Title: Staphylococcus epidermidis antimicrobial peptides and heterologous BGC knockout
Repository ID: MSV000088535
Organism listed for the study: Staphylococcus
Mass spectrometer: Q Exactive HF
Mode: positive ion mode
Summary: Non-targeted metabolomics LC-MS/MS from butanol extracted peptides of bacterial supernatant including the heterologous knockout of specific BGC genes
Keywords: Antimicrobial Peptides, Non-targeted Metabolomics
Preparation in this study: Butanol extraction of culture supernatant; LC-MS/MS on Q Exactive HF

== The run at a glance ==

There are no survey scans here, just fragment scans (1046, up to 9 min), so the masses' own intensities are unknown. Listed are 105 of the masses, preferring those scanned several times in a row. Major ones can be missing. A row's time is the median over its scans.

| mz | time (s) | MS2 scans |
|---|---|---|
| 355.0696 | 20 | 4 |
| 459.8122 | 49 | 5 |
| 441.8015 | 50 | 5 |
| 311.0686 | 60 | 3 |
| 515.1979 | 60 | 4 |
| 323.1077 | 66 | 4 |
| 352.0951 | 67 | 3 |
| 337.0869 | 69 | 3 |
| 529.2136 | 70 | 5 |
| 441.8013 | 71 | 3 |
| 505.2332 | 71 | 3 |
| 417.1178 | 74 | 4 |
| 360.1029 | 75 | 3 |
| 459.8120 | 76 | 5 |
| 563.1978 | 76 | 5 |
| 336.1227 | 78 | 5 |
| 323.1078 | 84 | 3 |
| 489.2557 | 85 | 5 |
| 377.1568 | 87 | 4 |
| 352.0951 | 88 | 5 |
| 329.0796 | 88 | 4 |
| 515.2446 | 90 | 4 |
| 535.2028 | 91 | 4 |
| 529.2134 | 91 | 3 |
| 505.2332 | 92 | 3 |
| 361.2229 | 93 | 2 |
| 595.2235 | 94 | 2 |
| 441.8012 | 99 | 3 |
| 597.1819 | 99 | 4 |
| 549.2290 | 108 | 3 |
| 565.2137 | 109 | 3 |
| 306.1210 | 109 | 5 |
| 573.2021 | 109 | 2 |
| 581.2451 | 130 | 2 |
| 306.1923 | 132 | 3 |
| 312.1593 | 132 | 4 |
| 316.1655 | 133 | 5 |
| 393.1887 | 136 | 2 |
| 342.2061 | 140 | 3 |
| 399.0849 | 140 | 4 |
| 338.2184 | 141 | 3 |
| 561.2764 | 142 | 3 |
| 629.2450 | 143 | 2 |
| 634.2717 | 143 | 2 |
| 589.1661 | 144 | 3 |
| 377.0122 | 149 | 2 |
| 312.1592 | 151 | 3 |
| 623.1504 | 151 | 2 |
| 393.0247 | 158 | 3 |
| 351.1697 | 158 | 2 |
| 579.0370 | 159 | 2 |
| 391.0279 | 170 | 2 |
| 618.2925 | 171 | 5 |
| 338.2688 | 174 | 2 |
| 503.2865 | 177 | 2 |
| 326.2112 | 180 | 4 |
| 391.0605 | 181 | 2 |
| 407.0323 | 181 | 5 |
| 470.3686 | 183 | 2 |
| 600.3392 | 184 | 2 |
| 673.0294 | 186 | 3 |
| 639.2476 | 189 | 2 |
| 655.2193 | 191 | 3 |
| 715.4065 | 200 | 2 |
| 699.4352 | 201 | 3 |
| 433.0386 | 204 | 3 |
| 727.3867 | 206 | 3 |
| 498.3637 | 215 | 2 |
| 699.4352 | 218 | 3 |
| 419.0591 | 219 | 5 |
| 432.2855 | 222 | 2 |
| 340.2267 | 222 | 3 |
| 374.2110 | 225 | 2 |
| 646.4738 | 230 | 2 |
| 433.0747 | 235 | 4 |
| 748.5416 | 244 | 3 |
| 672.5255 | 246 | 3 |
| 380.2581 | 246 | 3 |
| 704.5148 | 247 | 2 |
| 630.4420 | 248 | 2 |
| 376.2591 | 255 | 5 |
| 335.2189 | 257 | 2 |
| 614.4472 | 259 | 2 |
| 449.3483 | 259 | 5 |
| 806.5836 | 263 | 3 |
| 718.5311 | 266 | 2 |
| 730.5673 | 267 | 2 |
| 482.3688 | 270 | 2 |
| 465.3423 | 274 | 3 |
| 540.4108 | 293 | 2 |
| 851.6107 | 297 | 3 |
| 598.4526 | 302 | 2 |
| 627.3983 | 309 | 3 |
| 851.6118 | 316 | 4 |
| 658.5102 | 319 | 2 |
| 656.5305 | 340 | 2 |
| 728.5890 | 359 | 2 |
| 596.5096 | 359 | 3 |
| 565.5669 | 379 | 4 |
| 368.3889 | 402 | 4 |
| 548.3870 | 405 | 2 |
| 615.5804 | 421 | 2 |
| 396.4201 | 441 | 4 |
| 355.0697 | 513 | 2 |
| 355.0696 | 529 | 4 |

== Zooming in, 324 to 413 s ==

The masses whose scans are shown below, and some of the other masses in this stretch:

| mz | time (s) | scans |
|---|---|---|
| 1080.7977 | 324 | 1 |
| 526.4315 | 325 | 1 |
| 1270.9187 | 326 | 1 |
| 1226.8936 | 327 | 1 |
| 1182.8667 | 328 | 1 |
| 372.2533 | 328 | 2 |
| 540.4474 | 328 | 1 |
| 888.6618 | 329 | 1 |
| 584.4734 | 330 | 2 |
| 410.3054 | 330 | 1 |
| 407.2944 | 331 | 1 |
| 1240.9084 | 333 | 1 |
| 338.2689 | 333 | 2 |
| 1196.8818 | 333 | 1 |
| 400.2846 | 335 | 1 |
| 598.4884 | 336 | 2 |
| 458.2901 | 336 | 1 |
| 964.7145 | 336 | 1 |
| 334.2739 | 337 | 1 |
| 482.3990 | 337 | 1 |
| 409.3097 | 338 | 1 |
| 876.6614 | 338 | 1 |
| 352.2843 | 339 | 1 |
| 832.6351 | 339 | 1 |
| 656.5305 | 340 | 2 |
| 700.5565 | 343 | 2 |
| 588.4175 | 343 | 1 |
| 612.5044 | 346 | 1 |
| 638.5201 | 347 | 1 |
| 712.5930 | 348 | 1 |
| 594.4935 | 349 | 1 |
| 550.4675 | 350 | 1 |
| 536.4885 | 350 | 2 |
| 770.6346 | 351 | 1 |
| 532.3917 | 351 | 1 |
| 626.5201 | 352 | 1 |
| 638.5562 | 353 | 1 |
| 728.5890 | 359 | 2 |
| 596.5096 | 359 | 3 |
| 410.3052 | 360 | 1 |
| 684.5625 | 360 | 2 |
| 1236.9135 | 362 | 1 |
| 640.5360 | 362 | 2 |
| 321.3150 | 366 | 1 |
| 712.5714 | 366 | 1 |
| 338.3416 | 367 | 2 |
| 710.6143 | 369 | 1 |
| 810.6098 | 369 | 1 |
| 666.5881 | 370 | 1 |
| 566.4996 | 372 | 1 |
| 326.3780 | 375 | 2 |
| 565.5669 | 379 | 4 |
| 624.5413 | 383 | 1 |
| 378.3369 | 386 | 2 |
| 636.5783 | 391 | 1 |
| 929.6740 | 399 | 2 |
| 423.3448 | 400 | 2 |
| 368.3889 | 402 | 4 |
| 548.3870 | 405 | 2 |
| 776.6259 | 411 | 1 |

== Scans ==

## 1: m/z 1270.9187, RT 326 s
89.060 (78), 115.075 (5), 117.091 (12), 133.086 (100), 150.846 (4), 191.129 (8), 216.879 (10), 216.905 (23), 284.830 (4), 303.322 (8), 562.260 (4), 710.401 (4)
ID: Low-mass fragments fit 133.086 C6H13O3+, 117.091 C6H13O2+, 89.060 C4H9O2+. Often a marker: 133.086 (polyethylene glycol unit), 89.060 (polyethylene glycol unit); isomers are possible.

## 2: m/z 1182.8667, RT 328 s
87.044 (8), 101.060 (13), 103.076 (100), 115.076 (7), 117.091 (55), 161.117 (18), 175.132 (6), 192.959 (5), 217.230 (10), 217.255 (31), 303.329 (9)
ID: Low-mass fragments fit 117.091 C6H13O2+, 115.076 C6H11O2+, 103.076 C5H11O2+, 101.060 C5H9O2+, 87.044 C4H7O2+.

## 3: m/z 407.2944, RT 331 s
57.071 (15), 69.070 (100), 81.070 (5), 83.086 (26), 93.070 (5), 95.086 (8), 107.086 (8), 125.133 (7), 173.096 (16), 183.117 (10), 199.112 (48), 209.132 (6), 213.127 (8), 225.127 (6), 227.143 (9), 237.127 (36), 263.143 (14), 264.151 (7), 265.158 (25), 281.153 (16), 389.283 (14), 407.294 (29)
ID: Composition C28H39O2+; not identified further.
Assigned peaks: 57.071 C4H9+ | 69.070 C5H9+ | 81.070 C6H9+ | 83.086 C6H11+ | 93.070 C7H9+ | 95.086 C7H11+ | 107.086 C8H11+ | 125.133 C9H17+ | 173.096 C12H13O+ | 183.117 C14H15+ | 199.112 C14H15O+ | 209.132 C16H17+ (loss of C12H22O2) | 213.127 C15H17O+ (loss of C13H22O) | 225.127 C16H17O+ (loss of C12H22O) | 227.143 C16H19O+ (loss of C12H20O) | 237.127 C17H17O+ (loss of C11H22O) | 263.143 C19H19O+ (loss of C9H20O) | 265.158 C19H21O+ (loss of C9H18O) | 281.153 C19H21O2+ (loss of C9H18) | 407.294 C28H39O2+ precursor

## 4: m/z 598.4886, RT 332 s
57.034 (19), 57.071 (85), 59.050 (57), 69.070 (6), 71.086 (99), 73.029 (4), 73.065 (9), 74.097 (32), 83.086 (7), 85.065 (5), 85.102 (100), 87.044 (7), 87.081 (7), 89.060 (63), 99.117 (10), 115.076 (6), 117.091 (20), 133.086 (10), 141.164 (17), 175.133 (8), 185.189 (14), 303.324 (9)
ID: Composition C31H68NO9+; not identified further. Likely class: Organooxygen compounds.
Assigned peaks: 57.034 C3H5O+ | 57.071 C4H9+ | 59.050 C3H7O+ | 69.070 C5H9+ | 71.086 C5H11+ | 73.065 C4H9O+ | 83.086 C6H11+ | 85.065 C5H9O+ | 85.102 C6H13+ | 87.044 C4H7O2+ | 87.081 C5H11O+ | 99.117 C7H15+ | 115.076 C6H11O2+ | 117.091 C6H13O2+ | 141.164 C10H21+ | 175.133 C9H19O3+

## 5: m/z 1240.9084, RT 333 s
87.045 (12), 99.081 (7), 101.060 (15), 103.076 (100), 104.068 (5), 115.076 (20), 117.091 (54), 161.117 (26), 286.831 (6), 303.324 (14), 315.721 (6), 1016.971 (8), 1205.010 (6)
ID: Low-mass fragments fit 117.091 C6H13O2+, 115.076 C6H11O2+, 103.076 C5H11O2+, 101.060 C5H9O2+, 99.081 C6H11O+, 87.045 C4H7O2+.

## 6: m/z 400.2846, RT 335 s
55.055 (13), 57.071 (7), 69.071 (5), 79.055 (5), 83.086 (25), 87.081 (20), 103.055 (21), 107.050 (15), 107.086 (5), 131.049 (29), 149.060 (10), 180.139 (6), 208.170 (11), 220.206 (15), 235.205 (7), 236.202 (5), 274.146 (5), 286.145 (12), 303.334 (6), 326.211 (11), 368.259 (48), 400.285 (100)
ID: Ion C25H38NO3+, likely [M+H]+ of C25H37NO3; structure open.
Assigned peaks: 55.055 C4H7+ | 57.071 C4H9+ | 69.071 C5H9+ | 79.055 C6H7+ | 83.086 C6H11+ | 87.081 C5H11O+ | 103.055 C8H7+ | 107.050 C7H7O+ | 107.086 C8H11+ | 131.049 C9H7O+ | 149.060 C9H9O2+ | 180.139 C11H18NO+ | 208.170 C13H22NO+ (loss of C12H16O2) | 220.206 C15H26N+ (loss of C10H12O3) | 236.202 C15H26NO+ (loss of C10H12O2) | 286.145 C17H20NO3+ (loss of C8H18) | 368.259 C24H34NO2+ (loss of CH4O) | 400.285 C25H38NO3+ precursor

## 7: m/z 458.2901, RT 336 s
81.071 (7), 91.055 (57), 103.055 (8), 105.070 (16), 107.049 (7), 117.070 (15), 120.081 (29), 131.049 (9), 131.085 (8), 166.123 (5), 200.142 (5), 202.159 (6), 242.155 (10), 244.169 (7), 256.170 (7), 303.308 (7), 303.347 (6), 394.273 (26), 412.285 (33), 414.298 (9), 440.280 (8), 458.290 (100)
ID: Composition C27H40NO5+; not identified further.
Assigned peaks: 81.071 C6H9+ | 91.055 C7H7+ | 103.055 C8H7+ | 105.070 C8H9+ | 107.049 C7H7O+ | 117.070 C9H9+ | 120.081 C8H10N+ | 131.049 C9H7O+ | 131.085 C10H11+ | 166.123 C10H16NO+ | 202.159 C14H20N+ | 242.155 C16H20NO+ | 256.170 C17H22NO+ | 394.273 C23H38O5+• | 412.285 C26H38NO3+ (loss of CH2O2) | 440.280 C27H38NO4+ (loss of H2O) | 458.290 C27H40NO5+ precursor

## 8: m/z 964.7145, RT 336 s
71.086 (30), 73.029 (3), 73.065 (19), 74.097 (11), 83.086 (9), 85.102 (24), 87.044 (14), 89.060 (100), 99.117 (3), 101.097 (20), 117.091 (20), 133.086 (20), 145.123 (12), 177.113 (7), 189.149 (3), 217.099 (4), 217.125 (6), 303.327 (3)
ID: Ion C48H102NO17+, likely [M+NH4]+ of C48H98O17; structure open.
Assigned peaks: 71.086 C5H11+ | 73.065 C4H9O+ | 83.086 C6H11+ | 85.102 C6H13+ | 87.044 C4H7O2+ | 89.060 C4H9O2+ | 101.097 C6H13O+ | 117.091 C6H13O2+ | 133.086 C6H13O3+ | 145.123 C8H17O2+ | 177.113 C8H17O4+

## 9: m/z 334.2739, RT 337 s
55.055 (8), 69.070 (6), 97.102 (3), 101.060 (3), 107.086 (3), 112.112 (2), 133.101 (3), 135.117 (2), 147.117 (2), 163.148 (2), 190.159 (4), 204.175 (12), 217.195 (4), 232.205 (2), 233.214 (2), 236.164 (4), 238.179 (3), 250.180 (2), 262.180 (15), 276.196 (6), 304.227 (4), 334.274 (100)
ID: Composition C21H36NO2+; not identified further.
Assigned peaks: 55.055 C4H7+ | 69.070 C5H9+ | 97.102 C7H13+ | 101.060 C5H9O2+ | 107.086 C8H11+ | 112.112 C7H14N+ | 133.101 C10H13+ | 135.117 C10H15+ (loss of C11H21NO2) | 147.117 C11H15+ (loss of C10H21NO2) | 163.148 C12H19+ (loss of C9H17NO2) | 190.159 C13H20N+ (loss of C8H16O2) | 204.175 C14H22N+ (loss of C7H14O2) | 217.195 C16H25+ (loss of C5H11NO2) | 233.214 C16H27N+• | 250.180 C15H24NO2+ (loss of C6H12) | 262.180 C16H24NO2+ (loss of C5H12) | 276.196 C17H26NO2+ (loss of C4H10) | 304.227 C19H30NO2+ (loss of C2H6) | 334.274 C21H36NO2+ precursor

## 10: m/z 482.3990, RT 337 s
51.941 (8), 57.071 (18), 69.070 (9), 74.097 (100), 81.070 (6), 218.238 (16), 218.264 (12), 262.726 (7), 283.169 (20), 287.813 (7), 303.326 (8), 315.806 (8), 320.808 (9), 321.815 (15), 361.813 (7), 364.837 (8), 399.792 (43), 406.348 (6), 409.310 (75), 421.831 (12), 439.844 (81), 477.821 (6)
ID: Low-mass fragments fit 81.070 C6H9+, 74.097 C4H12N+, 69.070 C5H9+, 57.071 C4H9+.

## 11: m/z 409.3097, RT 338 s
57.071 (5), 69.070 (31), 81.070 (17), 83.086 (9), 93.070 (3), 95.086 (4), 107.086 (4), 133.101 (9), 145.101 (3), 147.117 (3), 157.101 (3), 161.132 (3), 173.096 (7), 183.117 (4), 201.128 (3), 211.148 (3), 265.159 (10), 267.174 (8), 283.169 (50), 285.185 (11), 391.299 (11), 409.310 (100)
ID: Composition C28H41O2+; not identified further. Likely class: Steroids and steroid derivatives.
Assigned peaks: 57.071 C4H9+ | 69.070 C5H9+ | 81.070 C6H9+ | 83.086 C6H11+ | 93.070 C7H9+ | 95.086 C7H11+ | 107.086 C8H11+ | 133.101 C10H13+ | 145.101 C11H13+ | 147.117 C11H15+ | 157.101 C12H13+ | 161.132 C12H17+ | 173.096 C12H13O+ | 183.117 C14H15+ | 201.128 C14H17O+ | 211.148 C16H19+ (loss of C12H22O2) | 265.159 C19H21O+ (loss of C9H20O) | 267.174 C19H23O+ (loss of C9H18O) | 285.185 C19H25O2+ (loss of C9H16) | 409.310 C28H41O2+ precursor

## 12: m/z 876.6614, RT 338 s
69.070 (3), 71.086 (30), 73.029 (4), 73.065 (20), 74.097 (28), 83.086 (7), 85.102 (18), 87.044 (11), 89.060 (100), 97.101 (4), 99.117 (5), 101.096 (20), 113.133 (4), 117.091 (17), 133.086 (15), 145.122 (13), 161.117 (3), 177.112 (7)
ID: Composition C44H94NO15+; not identified further. Likely class: Organooxygen compounds.
Assigned peaks: 71.086 C5H11+ | 73.065 C4H9O+ | 83.086 C6H11+ | 85.102 C6H13+ | 87.044 C4H7O2+ | 89.060 C4H9O2+ | 99.117 C7H15+ | 101.096 C6H13O+ | 113.133 C8H17+ | 117.091 C6H13O2+ | 133.086 C6H13O3+ | 145.122 C8H17O2+ | 177.112 C8H17O4+

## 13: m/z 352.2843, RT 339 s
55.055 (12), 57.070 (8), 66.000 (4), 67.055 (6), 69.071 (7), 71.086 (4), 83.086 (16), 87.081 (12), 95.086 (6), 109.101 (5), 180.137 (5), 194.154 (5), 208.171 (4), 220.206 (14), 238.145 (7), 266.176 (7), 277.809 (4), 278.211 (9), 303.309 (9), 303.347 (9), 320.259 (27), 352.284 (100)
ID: Ion C21H38NO3+, likely [M+H]+ of C21H37NO3; structure open.
Assigned peaks: 55.055 C4H7+ | 57.070 C4H9+ | 67.055 C5H7+ | 69.071 C5H9+ | 71.086 C5H11+ | 83.086 C6H11+ | 87.081 C5H11O+ | 95.086 C7H11+ | 109.101 C8H13+ | 194.154 C12H20NO+ (loss of C9H18O2) | 208.171 C13H22NO+ (loss of C8H16O2) | 238.145 C13H20NO3+ (loss of C8H18) | 266.176 C15H24NO3+ (loss of C6H14) | 320.259 C20H34NO2+ (loss of CH4O) | 352.284 C21H38NO3+ precursor
Ranked candidates for C21H37NO3 [M+H]+: melophlin R, CCC(C)CCCCCCCCCCC(O)=C1C(=O)C(C)N(C)C1=O: 19% | CCCCC(C)CCCCCCCCC(O)=C1C(=O)C(C)N(C)C1=O: 3% | something else: 78%

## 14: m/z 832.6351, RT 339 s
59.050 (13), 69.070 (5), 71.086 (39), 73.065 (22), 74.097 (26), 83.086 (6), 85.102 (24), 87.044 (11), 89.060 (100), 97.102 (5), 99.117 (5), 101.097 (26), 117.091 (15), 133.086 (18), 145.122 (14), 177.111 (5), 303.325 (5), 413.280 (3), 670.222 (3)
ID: Composition C42H90NO14+; not identified further. Likely class: Organooxygen compounds.
Assigned peaks: 59.050 C3H7O+ | 69.070 C5H9+ | 71.086 C5H11+ | 73.065 C4H9O+ | 83.086 C6H11+ | 85.102 C6H13+ | 87.044 C4H7O2+ | 89.060 C4H9O2+ | 97.102 C7H13+ | 99.117 C7H15+ | 101.097 C6H13O+ | 117.091 C6H13O2+ | 133.086 C6H13O3+ | 145.122 C8H17O2+

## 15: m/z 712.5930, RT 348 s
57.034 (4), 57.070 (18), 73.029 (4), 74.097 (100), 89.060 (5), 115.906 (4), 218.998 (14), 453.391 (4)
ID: Low-mass fragments fit 89.060 C4H9O2+, 74.097 C4H12N+, 57.070 C4H9+.

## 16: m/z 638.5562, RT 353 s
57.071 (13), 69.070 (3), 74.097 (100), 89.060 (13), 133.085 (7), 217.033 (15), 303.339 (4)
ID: Low-mass fragments fit 89.060 C4H9O2+, 74.097 C4H12N+.

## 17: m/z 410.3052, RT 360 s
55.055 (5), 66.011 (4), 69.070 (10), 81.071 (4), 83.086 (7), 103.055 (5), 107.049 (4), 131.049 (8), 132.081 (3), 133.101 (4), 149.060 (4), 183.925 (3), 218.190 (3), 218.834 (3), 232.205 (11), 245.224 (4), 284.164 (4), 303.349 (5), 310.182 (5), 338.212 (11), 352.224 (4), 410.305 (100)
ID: Composition C27H40NO2+; not identified further.
Assigned peaks: 55.055 C4H7+ | 66.011 C4H2O+• | 69.070 C5H9+ | 81.071 C6H9+ | 83.086 C6H11+ | 103.055 C8H7+ | 107.049 C7H7O+ | 131.049 C9H7O+ | 132.081 C9H10N+ | 133.101 C10H13+ | 149.060 C9H9O2+ | 218.190 C15H24N+ (loss of C12H16O2) | 310.182 C20H24NO2+ (loss of C7H16) | 338.212 C22H28NO2+ (loss of C5H12) | 410.305 C27H40NO2+ precursor

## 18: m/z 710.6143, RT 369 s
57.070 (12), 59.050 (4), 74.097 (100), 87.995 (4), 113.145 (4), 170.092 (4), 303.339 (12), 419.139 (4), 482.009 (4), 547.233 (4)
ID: Low-mass fragments fit 74.097 C4H12N+, 57.070 C4H9+.

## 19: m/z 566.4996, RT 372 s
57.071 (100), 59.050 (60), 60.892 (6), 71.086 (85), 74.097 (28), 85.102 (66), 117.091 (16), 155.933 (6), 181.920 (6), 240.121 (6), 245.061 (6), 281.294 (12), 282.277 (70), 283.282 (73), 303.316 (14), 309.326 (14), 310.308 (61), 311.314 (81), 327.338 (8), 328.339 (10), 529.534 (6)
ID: Low-mass fragments fit 117.091 C6H13O2+, 85.102 C6H13+, 74.097 C4H12N+, 71.086 C5H11+.

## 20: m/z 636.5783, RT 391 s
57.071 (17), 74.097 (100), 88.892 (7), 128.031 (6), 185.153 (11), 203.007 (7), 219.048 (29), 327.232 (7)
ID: Tentative formulas, best first: C40H75N3NaO+ 0.10. Low-mass fragments fit 74.097 C4H12N+.

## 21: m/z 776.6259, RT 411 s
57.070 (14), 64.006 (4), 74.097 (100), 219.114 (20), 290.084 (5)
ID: Low-mass fragments fit 74.097 C4H12N+, 57.070 C4H9+.

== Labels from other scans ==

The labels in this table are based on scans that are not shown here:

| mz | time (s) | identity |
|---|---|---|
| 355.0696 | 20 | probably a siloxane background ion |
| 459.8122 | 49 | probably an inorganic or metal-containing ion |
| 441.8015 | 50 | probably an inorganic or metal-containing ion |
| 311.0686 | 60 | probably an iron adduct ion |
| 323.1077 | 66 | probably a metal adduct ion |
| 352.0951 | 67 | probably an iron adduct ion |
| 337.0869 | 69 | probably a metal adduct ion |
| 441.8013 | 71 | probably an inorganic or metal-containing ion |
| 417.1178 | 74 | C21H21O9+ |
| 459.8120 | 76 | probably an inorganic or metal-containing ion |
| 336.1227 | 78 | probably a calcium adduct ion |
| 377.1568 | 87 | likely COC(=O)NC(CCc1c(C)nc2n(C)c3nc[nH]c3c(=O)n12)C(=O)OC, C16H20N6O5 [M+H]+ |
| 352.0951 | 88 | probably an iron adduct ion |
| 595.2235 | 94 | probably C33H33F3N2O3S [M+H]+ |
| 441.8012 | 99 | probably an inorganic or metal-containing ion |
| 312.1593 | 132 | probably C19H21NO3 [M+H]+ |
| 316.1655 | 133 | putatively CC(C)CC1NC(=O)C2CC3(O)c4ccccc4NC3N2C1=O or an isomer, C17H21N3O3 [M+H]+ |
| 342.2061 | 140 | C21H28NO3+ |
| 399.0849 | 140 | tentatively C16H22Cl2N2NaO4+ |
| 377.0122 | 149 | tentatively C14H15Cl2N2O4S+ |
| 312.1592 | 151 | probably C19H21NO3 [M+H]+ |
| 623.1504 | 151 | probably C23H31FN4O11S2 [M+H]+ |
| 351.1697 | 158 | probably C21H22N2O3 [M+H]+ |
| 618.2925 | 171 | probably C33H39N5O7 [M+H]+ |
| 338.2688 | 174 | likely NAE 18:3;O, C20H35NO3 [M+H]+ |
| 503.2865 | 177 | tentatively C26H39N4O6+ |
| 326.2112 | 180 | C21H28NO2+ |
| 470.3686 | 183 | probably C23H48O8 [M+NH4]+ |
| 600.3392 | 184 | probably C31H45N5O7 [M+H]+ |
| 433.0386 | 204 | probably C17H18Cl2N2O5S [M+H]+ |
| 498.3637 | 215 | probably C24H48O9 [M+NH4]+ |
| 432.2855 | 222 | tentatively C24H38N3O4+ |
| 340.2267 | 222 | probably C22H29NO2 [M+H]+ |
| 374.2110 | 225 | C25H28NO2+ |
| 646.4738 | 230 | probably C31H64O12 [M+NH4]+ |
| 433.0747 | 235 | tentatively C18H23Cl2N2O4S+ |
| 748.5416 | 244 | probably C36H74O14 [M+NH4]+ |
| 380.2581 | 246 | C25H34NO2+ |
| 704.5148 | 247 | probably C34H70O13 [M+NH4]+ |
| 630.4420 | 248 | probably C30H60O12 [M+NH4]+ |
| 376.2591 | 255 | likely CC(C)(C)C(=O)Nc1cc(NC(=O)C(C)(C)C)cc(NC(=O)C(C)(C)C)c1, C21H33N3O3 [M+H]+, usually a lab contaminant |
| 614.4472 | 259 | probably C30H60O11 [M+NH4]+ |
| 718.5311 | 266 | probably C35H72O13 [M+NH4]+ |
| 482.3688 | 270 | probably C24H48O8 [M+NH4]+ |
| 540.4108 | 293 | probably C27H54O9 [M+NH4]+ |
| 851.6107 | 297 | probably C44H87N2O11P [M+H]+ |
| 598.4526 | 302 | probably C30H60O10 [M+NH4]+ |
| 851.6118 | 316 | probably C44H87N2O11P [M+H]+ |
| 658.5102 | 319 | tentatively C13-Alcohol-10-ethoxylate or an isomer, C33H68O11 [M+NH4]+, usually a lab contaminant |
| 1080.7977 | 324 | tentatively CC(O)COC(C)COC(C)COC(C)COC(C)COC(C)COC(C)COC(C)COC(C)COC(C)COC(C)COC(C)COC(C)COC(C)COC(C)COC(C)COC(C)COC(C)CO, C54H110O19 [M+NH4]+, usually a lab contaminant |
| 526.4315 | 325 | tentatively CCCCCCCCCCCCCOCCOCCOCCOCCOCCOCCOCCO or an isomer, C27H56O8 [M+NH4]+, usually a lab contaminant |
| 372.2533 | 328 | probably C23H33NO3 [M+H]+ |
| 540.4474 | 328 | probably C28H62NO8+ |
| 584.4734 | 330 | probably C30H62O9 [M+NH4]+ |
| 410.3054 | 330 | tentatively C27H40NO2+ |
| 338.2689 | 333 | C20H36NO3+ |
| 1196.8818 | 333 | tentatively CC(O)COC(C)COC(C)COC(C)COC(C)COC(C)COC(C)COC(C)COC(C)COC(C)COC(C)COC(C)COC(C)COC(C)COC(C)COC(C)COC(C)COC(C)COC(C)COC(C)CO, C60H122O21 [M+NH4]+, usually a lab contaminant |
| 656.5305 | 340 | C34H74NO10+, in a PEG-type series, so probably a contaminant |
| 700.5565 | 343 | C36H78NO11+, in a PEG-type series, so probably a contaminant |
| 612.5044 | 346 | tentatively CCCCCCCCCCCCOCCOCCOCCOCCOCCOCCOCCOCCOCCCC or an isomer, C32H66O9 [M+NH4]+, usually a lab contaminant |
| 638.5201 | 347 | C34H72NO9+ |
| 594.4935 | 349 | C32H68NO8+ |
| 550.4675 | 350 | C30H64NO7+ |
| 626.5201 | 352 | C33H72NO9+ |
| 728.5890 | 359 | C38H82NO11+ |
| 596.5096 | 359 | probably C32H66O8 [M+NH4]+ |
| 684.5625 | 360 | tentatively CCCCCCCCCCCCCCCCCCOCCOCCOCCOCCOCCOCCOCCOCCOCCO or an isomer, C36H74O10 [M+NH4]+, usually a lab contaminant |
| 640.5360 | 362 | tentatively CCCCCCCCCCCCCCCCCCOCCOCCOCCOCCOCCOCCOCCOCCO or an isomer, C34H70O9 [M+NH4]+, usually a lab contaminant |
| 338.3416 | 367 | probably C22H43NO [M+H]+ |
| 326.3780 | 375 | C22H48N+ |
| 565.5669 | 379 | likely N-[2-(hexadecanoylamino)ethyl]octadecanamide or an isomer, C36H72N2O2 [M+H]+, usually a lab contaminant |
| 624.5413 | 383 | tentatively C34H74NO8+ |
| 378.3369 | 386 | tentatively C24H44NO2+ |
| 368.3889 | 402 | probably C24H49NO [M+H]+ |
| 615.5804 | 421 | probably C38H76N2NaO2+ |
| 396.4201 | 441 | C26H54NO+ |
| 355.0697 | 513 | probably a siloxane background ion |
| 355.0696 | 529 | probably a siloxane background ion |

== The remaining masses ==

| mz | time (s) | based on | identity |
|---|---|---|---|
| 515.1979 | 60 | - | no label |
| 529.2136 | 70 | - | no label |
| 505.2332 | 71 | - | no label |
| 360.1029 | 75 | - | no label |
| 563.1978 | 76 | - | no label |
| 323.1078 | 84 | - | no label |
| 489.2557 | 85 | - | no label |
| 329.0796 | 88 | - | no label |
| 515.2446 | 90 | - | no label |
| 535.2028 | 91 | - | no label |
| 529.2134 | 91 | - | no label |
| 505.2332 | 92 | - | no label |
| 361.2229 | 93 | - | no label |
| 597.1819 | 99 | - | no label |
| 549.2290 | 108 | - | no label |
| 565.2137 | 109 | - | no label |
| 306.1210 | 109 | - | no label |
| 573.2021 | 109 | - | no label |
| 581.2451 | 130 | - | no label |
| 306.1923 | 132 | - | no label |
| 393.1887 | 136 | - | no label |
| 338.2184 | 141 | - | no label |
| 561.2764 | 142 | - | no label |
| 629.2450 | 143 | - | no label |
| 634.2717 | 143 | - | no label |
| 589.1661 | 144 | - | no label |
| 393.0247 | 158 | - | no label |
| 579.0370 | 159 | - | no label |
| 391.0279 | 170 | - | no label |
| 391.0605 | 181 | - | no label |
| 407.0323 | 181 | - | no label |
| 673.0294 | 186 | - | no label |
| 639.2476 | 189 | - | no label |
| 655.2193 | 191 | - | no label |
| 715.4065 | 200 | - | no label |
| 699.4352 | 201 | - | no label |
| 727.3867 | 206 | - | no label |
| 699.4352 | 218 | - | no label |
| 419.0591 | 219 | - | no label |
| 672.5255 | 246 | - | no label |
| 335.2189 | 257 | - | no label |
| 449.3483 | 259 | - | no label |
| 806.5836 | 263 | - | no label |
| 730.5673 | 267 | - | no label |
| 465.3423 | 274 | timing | probably [M+H]+ of the molecule that gives 482.3688 (C24H48O8) |
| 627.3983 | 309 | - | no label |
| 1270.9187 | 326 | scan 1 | no label |
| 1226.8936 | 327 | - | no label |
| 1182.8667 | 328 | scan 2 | no label |
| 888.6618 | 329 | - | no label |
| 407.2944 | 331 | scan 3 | C28H39O2+ |
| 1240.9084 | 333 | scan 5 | no label |
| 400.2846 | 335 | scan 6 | probably C25H37NO3 [M+H]+ |
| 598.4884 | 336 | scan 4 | C31H68NO9+ |
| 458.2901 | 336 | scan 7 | C27H40NO5+ |
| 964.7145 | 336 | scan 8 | probably C48H98O17 [M+NH4]+ |
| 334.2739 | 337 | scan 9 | C21H36NO2+ |
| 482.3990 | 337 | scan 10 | no label |
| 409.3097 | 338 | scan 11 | C28H41O2+ |
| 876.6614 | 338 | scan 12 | C44H94NO15+, in a PEG-type series, so probably a contaminant |
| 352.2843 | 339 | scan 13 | probably C21H37NO3 [M+H]+ |
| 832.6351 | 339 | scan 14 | C42H90NO14+, in a PEG-type series, so probably a contaminant |
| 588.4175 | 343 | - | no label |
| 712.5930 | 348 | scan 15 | no label |
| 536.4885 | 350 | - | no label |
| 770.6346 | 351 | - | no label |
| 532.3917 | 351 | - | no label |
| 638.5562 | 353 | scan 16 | no label |
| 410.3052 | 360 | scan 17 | C27H40NO2+ |
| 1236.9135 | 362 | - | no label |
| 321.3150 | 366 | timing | probably [M+H-NH3]+ of the molecule that gives 338.3416 (C22H43NO) |
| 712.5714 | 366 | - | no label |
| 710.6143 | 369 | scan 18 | no label |
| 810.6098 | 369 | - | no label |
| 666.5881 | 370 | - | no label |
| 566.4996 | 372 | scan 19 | no label |
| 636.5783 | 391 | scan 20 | no label |
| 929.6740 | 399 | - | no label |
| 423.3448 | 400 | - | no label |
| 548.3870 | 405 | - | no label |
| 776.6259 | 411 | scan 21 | no label |

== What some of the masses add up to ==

- At 270 s, 2 masses probably come from one molecule, C24H48O8: 482.3688 [M+NH4]+ and 465.3423 [M+H]+.
- At 367 s, 2 masses probably come from one molecule, C22H43NO: 338.3416 [M+H]+ and 321.3150 [M+H-NH3]+.